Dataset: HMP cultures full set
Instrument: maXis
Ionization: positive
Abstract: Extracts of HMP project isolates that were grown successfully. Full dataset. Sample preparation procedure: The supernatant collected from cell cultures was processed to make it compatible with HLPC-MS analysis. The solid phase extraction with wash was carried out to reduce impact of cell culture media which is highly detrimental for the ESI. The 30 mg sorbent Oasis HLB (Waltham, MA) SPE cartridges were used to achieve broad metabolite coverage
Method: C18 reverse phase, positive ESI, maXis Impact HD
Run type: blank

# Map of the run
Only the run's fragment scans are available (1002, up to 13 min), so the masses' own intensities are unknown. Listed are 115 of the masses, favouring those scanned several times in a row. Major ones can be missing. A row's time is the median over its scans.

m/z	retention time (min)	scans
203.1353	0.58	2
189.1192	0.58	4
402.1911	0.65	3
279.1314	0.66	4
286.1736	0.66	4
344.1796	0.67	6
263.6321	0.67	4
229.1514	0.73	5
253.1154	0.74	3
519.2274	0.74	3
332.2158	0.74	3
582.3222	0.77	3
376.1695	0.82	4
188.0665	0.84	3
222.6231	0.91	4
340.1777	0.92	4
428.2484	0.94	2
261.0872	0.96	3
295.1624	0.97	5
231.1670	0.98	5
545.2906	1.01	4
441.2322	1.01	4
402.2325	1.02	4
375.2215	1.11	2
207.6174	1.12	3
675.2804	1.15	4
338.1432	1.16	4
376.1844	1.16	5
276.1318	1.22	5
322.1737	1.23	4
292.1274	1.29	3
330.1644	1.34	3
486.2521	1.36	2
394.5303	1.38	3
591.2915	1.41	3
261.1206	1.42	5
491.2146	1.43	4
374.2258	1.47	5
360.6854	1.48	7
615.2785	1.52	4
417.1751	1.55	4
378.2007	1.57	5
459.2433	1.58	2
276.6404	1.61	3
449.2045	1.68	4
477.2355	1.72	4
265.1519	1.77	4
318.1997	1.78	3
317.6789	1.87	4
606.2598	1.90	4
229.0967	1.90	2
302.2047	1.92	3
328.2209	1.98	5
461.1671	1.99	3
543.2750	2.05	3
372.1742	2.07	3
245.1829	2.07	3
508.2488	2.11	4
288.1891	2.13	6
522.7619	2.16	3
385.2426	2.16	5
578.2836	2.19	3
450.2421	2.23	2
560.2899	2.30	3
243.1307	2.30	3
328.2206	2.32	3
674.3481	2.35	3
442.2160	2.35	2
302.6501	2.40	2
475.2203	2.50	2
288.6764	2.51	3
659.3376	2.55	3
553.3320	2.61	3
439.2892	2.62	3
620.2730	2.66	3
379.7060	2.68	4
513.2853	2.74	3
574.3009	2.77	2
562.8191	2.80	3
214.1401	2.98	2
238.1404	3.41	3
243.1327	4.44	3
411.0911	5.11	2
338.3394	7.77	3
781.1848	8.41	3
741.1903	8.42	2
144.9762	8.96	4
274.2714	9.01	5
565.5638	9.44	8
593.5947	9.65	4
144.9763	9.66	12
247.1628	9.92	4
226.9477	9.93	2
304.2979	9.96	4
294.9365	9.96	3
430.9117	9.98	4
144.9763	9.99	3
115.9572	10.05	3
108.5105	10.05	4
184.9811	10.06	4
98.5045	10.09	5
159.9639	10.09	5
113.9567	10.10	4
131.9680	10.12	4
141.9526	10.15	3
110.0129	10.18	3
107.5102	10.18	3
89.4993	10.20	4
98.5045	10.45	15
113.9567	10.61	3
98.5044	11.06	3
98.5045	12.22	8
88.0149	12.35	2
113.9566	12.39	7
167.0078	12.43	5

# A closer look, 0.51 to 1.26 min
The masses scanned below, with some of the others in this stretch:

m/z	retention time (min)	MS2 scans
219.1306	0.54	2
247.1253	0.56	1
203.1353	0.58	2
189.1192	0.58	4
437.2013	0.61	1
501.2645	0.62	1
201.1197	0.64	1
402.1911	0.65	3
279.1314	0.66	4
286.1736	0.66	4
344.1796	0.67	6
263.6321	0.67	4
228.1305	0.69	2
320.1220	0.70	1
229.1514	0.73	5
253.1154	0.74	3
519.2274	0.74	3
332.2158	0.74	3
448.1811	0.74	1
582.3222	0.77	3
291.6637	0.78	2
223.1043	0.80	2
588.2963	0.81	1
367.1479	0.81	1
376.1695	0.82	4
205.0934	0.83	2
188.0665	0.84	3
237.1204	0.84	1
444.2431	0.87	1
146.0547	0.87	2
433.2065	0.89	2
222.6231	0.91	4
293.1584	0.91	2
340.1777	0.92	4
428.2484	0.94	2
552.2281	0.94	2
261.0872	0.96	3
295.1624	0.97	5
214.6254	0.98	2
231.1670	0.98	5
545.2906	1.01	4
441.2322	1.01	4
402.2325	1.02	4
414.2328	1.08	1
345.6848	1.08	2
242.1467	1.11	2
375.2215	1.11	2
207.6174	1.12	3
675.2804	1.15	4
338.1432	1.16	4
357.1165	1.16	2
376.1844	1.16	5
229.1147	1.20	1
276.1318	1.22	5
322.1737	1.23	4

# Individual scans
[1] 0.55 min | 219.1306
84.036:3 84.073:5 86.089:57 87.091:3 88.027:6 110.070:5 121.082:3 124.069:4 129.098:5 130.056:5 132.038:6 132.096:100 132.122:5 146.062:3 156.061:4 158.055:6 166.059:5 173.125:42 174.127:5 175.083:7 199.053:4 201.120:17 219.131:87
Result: Mass differences fit H2O to 201.120, CH2O2 to 173.125. Formula: undetermined. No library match.

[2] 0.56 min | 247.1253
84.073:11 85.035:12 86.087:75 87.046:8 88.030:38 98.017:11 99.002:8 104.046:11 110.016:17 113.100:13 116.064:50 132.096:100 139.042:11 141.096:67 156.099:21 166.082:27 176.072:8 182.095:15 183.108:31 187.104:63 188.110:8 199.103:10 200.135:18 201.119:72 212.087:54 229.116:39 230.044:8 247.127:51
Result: Mass differences fit H2O + NH3 to 212.087, CH2O2 to 201.119, C2H4O2 to 187.104, CH2O2 + H2O to 183.108. Formula: undetermined. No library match.

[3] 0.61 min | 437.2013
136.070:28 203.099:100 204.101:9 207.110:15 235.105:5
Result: Likely formula C20H28N4O7 ([M+H]+, ion C20H29N4O7+).

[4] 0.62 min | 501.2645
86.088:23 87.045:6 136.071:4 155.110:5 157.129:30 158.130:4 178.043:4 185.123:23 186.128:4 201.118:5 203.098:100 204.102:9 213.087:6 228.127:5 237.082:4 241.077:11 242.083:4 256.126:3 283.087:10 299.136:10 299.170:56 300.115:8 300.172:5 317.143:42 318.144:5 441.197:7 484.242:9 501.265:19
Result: Likely formula C21H36N6O8 ([M+H]+, ion C21H37N6O8+).

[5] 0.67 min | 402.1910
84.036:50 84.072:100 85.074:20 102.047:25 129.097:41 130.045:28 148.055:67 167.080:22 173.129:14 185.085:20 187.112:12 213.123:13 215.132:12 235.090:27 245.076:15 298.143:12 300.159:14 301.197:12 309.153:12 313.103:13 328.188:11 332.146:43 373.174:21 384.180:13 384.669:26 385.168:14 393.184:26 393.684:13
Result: Mass differences fit H2O to 384.180, C2H2O3 to 328.188. Formula: undetermined. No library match.

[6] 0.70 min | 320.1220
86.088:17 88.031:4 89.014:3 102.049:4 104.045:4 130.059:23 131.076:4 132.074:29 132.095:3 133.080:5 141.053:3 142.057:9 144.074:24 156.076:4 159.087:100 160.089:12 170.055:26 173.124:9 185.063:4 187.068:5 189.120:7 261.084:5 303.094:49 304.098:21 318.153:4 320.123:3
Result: Ion formula C15H18N3O5+; adduct and structure open. This scan alone may not settle the call.

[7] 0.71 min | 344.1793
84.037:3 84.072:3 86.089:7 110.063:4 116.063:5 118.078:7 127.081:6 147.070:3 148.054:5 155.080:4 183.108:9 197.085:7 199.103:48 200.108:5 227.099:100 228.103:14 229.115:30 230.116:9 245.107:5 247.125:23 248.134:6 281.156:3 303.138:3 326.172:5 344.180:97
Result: Tentative composition C15H26N3O6+. This scan alone may not settle the call. Much of the strong signal is not assigned to this ion.

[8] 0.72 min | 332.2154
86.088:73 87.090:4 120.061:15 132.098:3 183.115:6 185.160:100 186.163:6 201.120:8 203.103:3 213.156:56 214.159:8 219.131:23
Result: Tentative composition C15H30N3O5+. This scan alone may not settle the call.

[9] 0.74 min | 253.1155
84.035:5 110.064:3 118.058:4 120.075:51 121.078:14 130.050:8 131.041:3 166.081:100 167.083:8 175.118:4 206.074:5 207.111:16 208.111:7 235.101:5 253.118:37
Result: Mass differences fit CH2O2 to 207.111. By mass alone: 130.050 C5H8NO3+. Formula: undetermined. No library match.

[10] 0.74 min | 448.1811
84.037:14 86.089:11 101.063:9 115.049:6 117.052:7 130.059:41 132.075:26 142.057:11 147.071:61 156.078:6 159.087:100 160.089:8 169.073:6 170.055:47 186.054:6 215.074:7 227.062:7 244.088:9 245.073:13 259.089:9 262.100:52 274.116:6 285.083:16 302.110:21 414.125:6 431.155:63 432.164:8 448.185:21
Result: Tentatively NC(=O)CCC(NC(=O)C(CC(=O)O)NC(=O)C(N)Cc1c[nH]c2ccccc12)C(=O)O or a related isomer (C20H25N5O7, [M+H]+). Class: Polypeptides.
Peaks:
- m/z 448.185 precursor
- m/z 431.155 C20H23N4O7+ (loss of NH3)
- m/z 302.110 C10H16N5O6+
- m/z 285.083 C10H13N4O6+
- m/z 245.073 C7H11N5O5+•
- m/z 227.062 C4H11N4O7+
- m/z 186.054 C11H8NO2+
- m/z 170.055 C6H8N3O3+
- m/z 159.087 C5H11N4O2+
- m/z 115.049 C4H7N2O2+

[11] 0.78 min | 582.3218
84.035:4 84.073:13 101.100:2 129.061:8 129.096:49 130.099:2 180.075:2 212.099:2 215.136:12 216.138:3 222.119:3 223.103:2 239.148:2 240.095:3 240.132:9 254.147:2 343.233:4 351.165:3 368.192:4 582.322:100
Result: Ion formula C26H44N7O8+; adduct and structure open. This scan alone may not settle the call.

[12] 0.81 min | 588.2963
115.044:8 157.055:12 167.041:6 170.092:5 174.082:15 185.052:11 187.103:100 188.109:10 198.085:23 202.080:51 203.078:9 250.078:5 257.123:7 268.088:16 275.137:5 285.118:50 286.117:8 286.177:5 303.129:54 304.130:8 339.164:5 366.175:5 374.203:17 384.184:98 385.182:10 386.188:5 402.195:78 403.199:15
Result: Likely formula C24H41N7O10 ([M+H]+, ion C24H42N7O10+). Class: Carboxylic acids and derivatives.
Peaks:
- m/z 250.078 C6H12N5O6+
- m/z 170.092 C7H12N3O2+

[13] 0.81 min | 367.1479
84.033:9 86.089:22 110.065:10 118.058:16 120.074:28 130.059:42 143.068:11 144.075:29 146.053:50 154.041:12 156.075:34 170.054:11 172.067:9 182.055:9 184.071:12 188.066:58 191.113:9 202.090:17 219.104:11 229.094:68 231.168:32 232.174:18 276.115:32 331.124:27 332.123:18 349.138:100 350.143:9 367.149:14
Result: Ion formula C17H23N2O7+; adduct and structure open. This scan alone may not settle the call.

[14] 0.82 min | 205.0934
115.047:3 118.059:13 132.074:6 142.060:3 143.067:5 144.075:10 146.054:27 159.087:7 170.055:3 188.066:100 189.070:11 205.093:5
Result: Tentative composition C6H13N4O4+. Possibly formed in the source.
Peaks:
- m/z 205.093 precursor
- m/z 188.066 C6H10N3O4+ (loss of NH3)
- m/z 159.087 C5H11N4O2+ (loss of CH2O2)
- m/z 146.054 C4H8N3O3+ (loss of C2H5NO)

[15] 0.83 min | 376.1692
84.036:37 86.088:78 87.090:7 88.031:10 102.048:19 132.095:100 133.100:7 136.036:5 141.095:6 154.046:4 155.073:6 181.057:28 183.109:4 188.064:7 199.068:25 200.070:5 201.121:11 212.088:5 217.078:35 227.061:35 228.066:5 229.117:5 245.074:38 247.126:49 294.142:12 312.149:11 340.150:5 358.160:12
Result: Likely formula C15H25N3O8 ([M+H]+, ion C15H26N3O8+). Much of the strong signal is not assigned to this ion.

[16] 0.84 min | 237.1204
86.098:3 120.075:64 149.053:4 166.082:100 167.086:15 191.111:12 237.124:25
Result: Tentative composition C10H18N2NaO3+. Another ion of the same compound would help confirm this. Much of the strong signal is not assigned to this ion.

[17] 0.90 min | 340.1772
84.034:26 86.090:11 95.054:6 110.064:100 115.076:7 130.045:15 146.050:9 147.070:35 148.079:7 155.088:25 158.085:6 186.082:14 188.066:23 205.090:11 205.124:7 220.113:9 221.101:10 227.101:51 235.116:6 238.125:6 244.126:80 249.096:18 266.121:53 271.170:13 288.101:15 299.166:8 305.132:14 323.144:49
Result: By mass alone: 115.076 C6H11O2+. Formula: undetermined. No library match.

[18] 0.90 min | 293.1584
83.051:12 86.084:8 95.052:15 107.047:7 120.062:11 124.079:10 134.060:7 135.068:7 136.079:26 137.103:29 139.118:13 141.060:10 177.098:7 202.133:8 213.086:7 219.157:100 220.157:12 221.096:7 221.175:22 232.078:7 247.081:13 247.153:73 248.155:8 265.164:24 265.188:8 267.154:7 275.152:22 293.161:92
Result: Tentative composition C14H21N4O3+. This scan alone may not settle the call.

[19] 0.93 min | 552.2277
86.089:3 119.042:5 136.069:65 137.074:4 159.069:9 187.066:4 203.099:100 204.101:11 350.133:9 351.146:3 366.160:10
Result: Likely formula C24H33N5O10 ([M+H]+, ion C24H34N5O10+). Class: Polypeptides. This scan alone may not settle the call.
Possible structures for C24H33N5O10 [M+H]+ (probability):
- CC(NC(=O)C(N)CC(=O)O)C(=O)NC(Cc1ccc(O)cc1)C(=O)N1CCCC1C(=O)NC(CO)C(=O)O, p=44%
- other, p=56%
Peaks:
- m/z 366.160 C12H24N5O8+
- m/z 350.133 C16H20N3O6+

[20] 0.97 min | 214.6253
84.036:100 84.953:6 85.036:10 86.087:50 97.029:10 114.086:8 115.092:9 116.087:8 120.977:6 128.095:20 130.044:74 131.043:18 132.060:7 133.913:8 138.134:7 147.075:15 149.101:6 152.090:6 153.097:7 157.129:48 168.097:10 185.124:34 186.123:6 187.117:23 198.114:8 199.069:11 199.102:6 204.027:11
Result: Formula: undetermined. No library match.

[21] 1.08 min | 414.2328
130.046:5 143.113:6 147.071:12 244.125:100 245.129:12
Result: Likely formula C18H31N5O6 ([M+H]+, ion C18H32N5O6+). Class: Polypeptides.
Possible structures for C18H31N5O6 [M+H]+ (probability):
- CCC(C)C(NC(=O)CN)C(=O)N1CCCC1C(=O)NC(CCC(N)=O)C(=O)O (in silico), p=11%
- CC(C)CC(NC(=O)CN)C(=O)N1CCCC1C(=O)NC(CCC(N)=O)C(=O)O (in silico), p=5%
- other, p=84%
Peaks:
- m/z 244.125 C5H18N5O6+

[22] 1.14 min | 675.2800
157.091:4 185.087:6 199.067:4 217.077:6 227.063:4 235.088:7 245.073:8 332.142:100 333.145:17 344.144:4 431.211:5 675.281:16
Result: Likely formula C27H42N6O14 ([M+H]+, ion C27H43N6O14+). Class: Polypeptides.

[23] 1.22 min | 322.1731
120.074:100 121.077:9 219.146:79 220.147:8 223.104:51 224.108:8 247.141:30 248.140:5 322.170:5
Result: Ion formula C16H24N3O4+; adduct and structure open. This scan alone may not settle the call. Much of the strong signal is not assigned to this ion.

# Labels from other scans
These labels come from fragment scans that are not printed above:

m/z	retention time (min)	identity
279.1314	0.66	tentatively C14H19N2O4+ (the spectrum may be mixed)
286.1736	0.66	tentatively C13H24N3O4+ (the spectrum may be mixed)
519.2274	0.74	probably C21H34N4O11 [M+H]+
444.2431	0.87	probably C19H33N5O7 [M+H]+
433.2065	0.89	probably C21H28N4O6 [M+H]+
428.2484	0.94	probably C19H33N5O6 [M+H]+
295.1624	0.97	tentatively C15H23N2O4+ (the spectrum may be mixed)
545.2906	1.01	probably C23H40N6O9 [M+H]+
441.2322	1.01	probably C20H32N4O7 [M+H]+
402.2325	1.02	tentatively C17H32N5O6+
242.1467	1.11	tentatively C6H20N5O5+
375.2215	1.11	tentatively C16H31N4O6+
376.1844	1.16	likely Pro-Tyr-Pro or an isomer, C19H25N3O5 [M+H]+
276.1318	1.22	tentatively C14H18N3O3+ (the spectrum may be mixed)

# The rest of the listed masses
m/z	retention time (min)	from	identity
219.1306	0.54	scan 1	unassigned
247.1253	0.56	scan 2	unassigned
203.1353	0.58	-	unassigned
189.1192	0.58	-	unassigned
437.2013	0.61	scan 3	probably C20H28N4O7 [M+H]+
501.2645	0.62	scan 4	probably C21H36N6O8 [M+H]+
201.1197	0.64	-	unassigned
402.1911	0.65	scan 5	unassigned
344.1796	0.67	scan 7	tentatively C15H26N3O6+ (the spectrum may be mixed)
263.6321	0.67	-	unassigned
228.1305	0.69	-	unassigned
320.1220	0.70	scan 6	probably C15H18N3O5+
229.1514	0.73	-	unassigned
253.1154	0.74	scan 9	unassigned
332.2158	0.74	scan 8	tentatively C15H30N3O5+
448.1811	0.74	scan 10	tentatively NC(=O)CCC(NC(=O)C(CC(=O)O)NC(=O)C(N)Cc1c[nH]c2ccccc12)C(=O)O or an isomer, C20H25N5O7 [M+H]+
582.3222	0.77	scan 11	probably C26H44N7O8+
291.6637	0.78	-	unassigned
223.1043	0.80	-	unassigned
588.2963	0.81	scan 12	probably C24H41N7O10 [M+H]+
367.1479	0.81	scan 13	probably C17H23N2O7+
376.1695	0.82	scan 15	probably C15H25N3O8 [M+H]+ (the spectrum may be mixed)
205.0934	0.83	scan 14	tentatively C6H13N4O4+
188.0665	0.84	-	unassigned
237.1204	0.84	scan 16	tentatively C10H18N2NaO3+ (the spectrum may be mixed)
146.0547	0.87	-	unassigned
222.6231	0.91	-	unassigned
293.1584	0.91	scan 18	tentatively C14H21N4O3+
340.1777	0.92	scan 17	unassigned
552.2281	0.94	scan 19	probably C24H33N5O10 [M+H]+
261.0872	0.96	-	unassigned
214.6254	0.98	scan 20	unassigned
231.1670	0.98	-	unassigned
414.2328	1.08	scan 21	probably C18H31N5O6 [M+H]+
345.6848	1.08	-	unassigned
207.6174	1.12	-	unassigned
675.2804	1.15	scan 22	probably C27H42N6O14 [M+H]+
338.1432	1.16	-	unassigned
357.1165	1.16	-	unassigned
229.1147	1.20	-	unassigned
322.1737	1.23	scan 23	probably C16H24N3O4+ (the spectrum may be mixed)